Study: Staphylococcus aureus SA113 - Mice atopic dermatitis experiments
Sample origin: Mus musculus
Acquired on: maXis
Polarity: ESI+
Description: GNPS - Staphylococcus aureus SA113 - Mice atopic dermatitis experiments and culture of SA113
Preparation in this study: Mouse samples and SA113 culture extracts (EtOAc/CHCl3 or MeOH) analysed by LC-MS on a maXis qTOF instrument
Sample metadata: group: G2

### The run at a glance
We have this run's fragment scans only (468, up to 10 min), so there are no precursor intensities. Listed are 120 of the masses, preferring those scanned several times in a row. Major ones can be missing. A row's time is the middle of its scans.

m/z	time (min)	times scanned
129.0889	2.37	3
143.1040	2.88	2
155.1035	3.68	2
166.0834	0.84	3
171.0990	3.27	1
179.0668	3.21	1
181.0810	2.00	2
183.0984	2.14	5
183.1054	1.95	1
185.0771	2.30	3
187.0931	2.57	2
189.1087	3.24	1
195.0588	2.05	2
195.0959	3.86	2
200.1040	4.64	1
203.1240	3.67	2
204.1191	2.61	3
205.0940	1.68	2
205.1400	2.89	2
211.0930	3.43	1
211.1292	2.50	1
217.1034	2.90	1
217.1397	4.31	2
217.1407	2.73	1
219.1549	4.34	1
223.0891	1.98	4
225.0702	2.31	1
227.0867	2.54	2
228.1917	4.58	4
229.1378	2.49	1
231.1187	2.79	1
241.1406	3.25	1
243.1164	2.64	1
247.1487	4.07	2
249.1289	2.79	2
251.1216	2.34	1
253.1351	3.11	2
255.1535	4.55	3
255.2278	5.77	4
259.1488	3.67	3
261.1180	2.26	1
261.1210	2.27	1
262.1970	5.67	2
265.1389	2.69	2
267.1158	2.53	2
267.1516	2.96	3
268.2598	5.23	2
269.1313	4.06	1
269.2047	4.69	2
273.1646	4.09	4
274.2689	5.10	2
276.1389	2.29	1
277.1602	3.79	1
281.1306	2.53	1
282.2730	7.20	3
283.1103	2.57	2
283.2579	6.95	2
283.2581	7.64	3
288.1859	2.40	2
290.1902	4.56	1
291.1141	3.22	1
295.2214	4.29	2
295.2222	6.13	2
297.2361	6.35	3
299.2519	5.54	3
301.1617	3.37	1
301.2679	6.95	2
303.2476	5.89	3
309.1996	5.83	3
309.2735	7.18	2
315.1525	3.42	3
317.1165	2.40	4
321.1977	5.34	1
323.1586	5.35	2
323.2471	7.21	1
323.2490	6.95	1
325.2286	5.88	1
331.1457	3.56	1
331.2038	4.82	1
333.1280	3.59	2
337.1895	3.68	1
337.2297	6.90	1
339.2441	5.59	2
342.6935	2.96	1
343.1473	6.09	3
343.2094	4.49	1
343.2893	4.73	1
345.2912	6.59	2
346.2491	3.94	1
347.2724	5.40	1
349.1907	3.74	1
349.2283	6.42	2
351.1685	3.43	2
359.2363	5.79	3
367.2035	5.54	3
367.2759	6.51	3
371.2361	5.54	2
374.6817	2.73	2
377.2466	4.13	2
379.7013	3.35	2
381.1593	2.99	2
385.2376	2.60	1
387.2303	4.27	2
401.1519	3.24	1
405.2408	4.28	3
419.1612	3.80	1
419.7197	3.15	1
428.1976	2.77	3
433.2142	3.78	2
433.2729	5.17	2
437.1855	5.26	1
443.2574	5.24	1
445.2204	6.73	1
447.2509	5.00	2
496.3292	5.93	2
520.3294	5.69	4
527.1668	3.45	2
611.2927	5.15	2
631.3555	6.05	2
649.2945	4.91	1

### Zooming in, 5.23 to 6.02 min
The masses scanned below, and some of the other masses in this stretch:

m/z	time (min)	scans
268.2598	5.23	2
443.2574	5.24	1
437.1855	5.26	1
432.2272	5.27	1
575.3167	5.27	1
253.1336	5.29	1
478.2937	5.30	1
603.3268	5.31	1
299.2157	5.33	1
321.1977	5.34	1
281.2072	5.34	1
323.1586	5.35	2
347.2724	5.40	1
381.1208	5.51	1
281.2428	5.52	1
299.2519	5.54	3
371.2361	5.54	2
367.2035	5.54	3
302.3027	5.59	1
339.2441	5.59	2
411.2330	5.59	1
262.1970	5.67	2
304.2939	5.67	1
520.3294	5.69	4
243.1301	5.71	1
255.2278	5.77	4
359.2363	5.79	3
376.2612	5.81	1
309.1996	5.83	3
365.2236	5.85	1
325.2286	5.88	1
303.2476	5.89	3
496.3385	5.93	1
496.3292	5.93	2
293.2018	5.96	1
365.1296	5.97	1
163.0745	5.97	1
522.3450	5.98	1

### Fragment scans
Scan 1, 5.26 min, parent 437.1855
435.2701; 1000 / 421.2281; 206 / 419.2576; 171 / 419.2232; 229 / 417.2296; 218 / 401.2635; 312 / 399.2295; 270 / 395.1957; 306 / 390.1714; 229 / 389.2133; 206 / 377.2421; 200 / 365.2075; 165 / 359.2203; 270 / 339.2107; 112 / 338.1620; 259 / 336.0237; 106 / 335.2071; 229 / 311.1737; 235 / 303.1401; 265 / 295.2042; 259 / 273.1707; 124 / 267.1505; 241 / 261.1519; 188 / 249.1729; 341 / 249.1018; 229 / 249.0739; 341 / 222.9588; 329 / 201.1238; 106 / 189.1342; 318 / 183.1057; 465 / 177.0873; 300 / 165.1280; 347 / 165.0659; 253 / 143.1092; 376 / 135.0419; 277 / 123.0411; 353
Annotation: Best ion formula, uncertain: C24H30NaO6+. Another ion of the same compound would help confirm this.

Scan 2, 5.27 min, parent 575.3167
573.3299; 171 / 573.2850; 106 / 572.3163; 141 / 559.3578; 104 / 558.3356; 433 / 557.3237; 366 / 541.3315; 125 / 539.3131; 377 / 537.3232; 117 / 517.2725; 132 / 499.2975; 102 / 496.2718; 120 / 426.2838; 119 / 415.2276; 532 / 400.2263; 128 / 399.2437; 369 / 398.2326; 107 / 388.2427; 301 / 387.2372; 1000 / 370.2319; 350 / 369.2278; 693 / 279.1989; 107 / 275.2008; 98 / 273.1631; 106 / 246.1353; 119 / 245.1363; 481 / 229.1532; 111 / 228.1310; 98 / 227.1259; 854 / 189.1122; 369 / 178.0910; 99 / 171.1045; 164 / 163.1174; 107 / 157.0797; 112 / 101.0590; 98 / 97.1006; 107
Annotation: Mass differences fit H2S to 541.3315. Low-mass fragments fit 97.1006 C7H13+.

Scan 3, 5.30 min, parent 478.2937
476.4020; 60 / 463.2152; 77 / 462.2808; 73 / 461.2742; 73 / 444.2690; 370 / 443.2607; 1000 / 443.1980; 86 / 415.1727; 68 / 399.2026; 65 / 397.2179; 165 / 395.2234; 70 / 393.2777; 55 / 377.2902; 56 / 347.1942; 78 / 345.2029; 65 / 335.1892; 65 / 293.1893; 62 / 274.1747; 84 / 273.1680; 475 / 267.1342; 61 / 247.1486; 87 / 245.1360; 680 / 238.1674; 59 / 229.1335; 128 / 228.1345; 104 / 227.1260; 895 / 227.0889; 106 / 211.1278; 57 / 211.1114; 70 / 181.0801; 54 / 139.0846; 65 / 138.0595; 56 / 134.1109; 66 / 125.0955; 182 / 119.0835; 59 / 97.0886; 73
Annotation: Mass differences fit H2O + NH3 to 443.2607. Formula candidates: C27H44NO4S+ 0.21.

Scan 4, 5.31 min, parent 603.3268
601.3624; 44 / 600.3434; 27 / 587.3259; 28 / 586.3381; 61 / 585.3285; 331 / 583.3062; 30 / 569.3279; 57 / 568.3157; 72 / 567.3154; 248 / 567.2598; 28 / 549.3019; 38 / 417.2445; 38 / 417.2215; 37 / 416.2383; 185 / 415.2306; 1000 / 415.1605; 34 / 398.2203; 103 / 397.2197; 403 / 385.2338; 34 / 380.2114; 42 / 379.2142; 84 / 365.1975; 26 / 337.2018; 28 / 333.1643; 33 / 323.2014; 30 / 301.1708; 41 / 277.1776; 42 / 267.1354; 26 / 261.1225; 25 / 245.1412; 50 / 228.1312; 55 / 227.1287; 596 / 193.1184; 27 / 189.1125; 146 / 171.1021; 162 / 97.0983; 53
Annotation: Best ion formula, uncertain: C30H51O12+.
Fragment ions:
  m/z 171.1021 C9H15O3+
  m/z 189.1125 C9H17O4+
  m/z 227.1287 C12H19O4+
  m/z 245.1412 C12H21O5+
  m/z 277.1776 C17H25O3+
  m/z 379.2142 C21H31O6+
  m/z 397.2197 C21H33O7+
  m/z 415.2306 C21H35O8+
  m/z 567.3154 C30H47O10+ loss of 2 H2O
  m/z 585.3285 C30H49O11+ loss of H2O

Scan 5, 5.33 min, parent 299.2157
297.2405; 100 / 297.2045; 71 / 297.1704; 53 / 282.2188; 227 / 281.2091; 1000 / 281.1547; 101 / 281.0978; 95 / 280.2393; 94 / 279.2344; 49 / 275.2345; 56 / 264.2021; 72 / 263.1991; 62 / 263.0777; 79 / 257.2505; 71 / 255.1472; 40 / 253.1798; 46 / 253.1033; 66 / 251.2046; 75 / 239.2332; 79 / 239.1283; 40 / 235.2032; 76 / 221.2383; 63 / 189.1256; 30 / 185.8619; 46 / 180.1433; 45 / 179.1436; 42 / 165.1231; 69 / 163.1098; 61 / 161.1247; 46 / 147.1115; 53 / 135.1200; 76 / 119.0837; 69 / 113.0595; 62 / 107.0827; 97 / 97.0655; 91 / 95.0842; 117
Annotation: Mass differences fit H2O to 281.2091.

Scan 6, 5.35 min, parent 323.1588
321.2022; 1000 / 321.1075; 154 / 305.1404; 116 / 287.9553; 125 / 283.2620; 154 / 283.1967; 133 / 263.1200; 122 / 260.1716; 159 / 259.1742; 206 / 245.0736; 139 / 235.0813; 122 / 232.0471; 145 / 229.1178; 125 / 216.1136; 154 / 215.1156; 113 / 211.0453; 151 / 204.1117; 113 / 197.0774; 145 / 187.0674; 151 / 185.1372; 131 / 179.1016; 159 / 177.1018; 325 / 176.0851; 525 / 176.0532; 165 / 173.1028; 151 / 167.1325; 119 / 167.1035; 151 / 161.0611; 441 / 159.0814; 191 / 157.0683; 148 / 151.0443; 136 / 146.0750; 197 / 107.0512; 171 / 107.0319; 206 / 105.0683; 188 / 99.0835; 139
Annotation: Best ion formula, uncertain: C19H24NaO3+. Another ion of the same compound would help confirm this.

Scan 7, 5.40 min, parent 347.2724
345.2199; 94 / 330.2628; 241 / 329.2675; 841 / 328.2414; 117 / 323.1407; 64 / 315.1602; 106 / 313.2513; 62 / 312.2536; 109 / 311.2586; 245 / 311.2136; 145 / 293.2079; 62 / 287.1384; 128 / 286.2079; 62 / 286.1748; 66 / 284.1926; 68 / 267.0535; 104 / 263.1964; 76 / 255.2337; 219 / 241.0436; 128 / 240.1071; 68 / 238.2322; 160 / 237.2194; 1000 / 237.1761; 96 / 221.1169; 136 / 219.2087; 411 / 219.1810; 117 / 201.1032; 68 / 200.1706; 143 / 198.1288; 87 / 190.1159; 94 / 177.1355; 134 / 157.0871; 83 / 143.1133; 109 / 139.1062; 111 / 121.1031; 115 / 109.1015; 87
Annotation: Mass differences fit H2O to 329.2675. Low-mass fragments fit 121.1031 C9H13+.

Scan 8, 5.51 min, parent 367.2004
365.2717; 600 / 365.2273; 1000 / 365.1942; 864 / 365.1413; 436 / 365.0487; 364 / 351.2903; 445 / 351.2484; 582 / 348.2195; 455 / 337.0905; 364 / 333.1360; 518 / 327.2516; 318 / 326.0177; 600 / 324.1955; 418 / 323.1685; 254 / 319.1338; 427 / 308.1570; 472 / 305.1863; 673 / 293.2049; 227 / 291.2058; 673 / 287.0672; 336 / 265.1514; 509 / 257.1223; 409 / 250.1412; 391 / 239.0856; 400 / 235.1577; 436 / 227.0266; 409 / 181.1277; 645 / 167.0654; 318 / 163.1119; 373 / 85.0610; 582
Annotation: Mass differences fit HNCO to 324.1955, C2H2O3 to 293.2049.

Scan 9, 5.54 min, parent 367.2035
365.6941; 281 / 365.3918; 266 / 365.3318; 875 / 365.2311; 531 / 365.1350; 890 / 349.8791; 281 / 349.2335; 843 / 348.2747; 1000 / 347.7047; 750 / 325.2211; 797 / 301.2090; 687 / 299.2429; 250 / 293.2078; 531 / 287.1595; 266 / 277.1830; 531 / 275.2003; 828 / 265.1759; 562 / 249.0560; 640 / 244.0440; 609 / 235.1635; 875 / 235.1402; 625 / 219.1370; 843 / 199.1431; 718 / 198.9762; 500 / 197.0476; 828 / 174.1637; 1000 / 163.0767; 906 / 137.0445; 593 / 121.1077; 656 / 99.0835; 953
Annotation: Mass differences fit C2H2O3 to 293.2078, C5H8O4 to 235.1635.

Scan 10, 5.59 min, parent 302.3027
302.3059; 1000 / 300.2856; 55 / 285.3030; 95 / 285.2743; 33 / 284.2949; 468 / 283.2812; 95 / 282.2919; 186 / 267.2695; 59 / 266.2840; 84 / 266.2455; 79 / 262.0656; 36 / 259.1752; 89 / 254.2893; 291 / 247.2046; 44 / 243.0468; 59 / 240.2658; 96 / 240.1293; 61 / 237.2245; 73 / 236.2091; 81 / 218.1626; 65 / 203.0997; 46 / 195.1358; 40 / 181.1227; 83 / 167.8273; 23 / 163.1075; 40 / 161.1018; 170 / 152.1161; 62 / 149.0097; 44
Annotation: Composition C18H40NO2+; not identified further.

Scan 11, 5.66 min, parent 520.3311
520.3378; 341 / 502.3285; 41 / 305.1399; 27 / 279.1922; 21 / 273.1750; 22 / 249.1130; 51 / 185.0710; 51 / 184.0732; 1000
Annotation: Ion C26H51NO7P+, likely [M+H]+ of C26H50NO7P; structure open. Estimated probability 0.93. Likely class: Glycerophospholipids.
Fragment ions:
  m/z 184.0732 C5H15NO4P+
  m/z 249.1130 C14H17O4+
  m/z 502.3285 C26H49NO6P+ loss of H2O
  m/z 520.3378 C26H51NO7P+ (precursor)

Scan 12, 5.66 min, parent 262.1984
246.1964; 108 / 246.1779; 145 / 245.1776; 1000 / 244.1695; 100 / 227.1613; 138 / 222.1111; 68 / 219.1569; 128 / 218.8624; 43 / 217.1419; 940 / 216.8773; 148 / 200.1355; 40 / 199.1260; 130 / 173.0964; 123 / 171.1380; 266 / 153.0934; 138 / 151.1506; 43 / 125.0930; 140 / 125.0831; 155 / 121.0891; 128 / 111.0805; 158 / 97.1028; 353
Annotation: Ion C13H28NO4+, likely [M+NH4]+ of C13H24O4; structure open. Estimated probability 0.91.
Possible structures for C13H24O4 [M+NH4]+ (probability):
  Diethyl azelate, CCOC(=O)CCCCCCCC(=O)OCC, p=30%
  not listed, p=70%
Fragment ions:
  m/z 97.1028 C7H13+
  m/z 111.0805 C7H11O+
  m/z 171.1380 C10H19O2+ loss of C3H9NO2
  m/z 217.1419 C11H21O4+ loss of C2H7N
  m/z 245.1776 C13H25O4+ loss of NH3

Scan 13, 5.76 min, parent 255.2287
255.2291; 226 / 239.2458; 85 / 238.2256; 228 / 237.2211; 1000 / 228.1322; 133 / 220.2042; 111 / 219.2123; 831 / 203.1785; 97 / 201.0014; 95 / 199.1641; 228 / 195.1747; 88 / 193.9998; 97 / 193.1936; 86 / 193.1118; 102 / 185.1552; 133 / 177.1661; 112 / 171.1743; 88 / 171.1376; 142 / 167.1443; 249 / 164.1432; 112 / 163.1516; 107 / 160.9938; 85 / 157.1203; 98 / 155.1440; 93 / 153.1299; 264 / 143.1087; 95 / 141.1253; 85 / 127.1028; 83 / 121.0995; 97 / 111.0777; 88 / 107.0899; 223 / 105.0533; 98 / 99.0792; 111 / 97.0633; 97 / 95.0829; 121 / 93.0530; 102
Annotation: Best ion formula, uncertain: C16H31O2+. Estimated probability 0.84.
Fragment ions:
  m/z 99.0792 C6H11O+
  m/z 155.1440 C10H19O+
  m/z 167.1443 C11H19O+ loss of C5H12O
  m/z 171.1376 C10H19O2+ loss of C6H12
  m/z 171.1743 C11H23O+ loss of C5H8O
  m/z 185.1552 C11H21O2+ loss of C5H10
  m/z 193.1936 C14H25+ loss of C2H6O2
  m/z 195.1747 C13H23O+ loss of C3H8O
  m/z 203.1785 C15H23+
  m/z 219.2123 C16H27+ loss of 2 H2O
  m/z 237.2211 C16H29O+ loss of H2O

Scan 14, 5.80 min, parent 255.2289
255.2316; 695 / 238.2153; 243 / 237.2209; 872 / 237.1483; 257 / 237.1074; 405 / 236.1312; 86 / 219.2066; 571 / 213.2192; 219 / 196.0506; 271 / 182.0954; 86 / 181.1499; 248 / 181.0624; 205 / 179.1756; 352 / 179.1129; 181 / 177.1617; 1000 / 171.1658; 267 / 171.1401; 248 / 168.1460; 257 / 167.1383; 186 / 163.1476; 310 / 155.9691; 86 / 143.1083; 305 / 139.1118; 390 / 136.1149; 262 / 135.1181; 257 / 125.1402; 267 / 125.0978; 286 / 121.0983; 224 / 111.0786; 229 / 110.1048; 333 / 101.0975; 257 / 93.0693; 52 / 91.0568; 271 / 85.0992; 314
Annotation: Best ion formula, uncertain: C16H31O2+. Some main peaks are unassigned, so the spectrum may be mixed.

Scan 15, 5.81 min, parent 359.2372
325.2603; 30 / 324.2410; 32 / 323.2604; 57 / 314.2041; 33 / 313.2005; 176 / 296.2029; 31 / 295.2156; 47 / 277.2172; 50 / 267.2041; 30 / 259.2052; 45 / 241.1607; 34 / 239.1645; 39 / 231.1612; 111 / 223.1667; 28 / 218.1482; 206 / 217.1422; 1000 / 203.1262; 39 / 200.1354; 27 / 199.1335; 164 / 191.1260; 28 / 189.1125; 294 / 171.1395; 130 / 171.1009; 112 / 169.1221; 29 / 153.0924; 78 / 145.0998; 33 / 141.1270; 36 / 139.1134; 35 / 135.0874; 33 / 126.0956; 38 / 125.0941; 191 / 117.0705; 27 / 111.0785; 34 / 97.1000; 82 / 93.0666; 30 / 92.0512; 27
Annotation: Mass differences fit C2H6O to 313.2005. Low-mass fragments fit 97.1000 C7H13+. Formula candidates: C19H35O6+ 0.11.

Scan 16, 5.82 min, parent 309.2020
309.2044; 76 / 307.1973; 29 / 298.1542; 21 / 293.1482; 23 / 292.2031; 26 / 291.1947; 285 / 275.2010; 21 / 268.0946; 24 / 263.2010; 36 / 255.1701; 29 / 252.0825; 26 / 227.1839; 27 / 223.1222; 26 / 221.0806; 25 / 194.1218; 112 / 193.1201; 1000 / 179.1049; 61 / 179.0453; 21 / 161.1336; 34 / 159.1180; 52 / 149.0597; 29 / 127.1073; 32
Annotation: Best ion formula, uncertain: C18H29O4+. This scan alone may not settle the call. Some main peaks are unassigned, so the spectrum may be mixed.

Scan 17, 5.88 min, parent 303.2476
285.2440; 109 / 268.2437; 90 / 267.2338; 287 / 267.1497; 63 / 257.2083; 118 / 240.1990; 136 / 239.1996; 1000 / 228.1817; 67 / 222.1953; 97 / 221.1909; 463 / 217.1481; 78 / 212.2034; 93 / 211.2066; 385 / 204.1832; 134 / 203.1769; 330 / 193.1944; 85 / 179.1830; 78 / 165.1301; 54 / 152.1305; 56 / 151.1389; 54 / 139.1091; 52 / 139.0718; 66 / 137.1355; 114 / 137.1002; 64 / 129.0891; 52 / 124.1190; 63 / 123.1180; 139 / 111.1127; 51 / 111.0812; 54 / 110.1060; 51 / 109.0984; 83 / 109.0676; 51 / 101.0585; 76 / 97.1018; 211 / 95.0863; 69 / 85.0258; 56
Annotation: Best ion formula, uncertain: C17H35O4+. This scan alone may not settle the call. Estimated probability 0.81.
Fragment ions:
  m/z 95.0863 C7H11+
  m/z 97.1018 C7H13+
  m/z 101.0585 C5H9O2+
  m/z 111.0812 C7H11O+
  m/z 123.1180 C9H15+
  m/z 193.1944 C14H25+
  m/z 211.2066 C14H27O+ loss of C3H8O3
  m/z 221.1909 C15H25O+
  m/z 239.1996 C15H27O2+
  m/z 267.2338 C17H31O2+ loss of 2 H2O
  m/z 285.2440 C17H33O3+ loss of H2O

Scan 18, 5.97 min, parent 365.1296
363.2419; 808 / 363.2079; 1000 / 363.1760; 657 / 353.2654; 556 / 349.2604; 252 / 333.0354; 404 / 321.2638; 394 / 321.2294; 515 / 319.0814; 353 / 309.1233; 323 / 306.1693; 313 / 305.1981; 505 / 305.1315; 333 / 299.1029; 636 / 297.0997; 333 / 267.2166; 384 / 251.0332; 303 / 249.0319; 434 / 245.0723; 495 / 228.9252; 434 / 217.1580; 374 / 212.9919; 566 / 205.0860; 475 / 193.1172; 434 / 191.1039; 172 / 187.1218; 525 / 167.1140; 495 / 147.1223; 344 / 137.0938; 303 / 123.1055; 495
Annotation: Best ion formula, uncertain: C20H22NaO5+. Another ion of the same compound would help confirm this.

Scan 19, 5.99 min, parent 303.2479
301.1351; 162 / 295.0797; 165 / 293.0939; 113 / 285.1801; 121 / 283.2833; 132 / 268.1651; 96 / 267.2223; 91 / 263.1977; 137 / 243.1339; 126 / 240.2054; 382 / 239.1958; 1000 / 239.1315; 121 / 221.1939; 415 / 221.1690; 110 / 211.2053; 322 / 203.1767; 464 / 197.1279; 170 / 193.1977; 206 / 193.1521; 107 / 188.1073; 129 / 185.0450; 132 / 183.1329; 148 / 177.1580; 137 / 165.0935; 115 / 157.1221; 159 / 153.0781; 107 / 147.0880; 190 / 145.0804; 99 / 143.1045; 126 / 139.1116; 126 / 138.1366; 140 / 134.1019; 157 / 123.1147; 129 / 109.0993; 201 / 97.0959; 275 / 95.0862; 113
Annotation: Best ion formula, uncertain: C17H35O4+. This scan alone may not settle the call. Some main peaks are unassigned, so the spectrum may be mixed.

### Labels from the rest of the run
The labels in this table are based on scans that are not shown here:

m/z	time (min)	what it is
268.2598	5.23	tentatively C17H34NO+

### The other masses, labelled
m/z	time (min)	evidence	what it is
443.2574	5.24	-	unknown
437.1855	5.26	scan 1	tentatively C24H30NaO6+
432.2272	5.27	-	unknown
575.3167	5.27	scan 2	unknown
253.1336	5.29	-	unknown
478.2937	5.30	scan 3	unknown
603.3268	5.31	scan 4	tentatively C30H51O12+
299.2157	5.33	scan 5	unknown
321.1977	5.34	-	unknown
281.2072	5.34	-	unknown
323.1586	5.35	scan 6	tentatively C19H24NaO3+
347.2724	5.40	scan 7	unknown
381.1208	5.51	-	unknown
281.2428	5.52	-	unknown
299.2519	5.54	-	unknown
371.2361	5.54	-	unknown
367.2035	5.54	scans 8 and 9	unknown
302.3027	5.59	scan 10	probably C18H40NO2+
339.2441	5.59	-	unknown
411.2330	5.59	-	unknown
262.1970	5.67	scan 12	probably C13H24O4 [M+NH4]+
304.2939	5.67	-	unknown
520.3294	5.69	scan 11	probably C26H50NO7P [M+H]+
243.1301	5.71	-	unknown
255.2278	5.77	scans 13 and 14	tentatively C16H31O2+
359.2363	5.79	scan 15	unknown
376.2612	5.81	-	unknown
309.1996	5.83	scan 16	tentatively C18H29O4+ (the spectrum may be mixed)
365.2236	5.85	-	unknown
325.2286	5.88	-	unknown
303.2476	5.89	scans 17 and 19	tentatively C17H35O4+
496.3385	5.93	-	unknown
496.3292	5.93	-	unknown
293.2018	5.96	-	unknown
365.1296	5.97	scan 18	tentatively C20H22NaO5+
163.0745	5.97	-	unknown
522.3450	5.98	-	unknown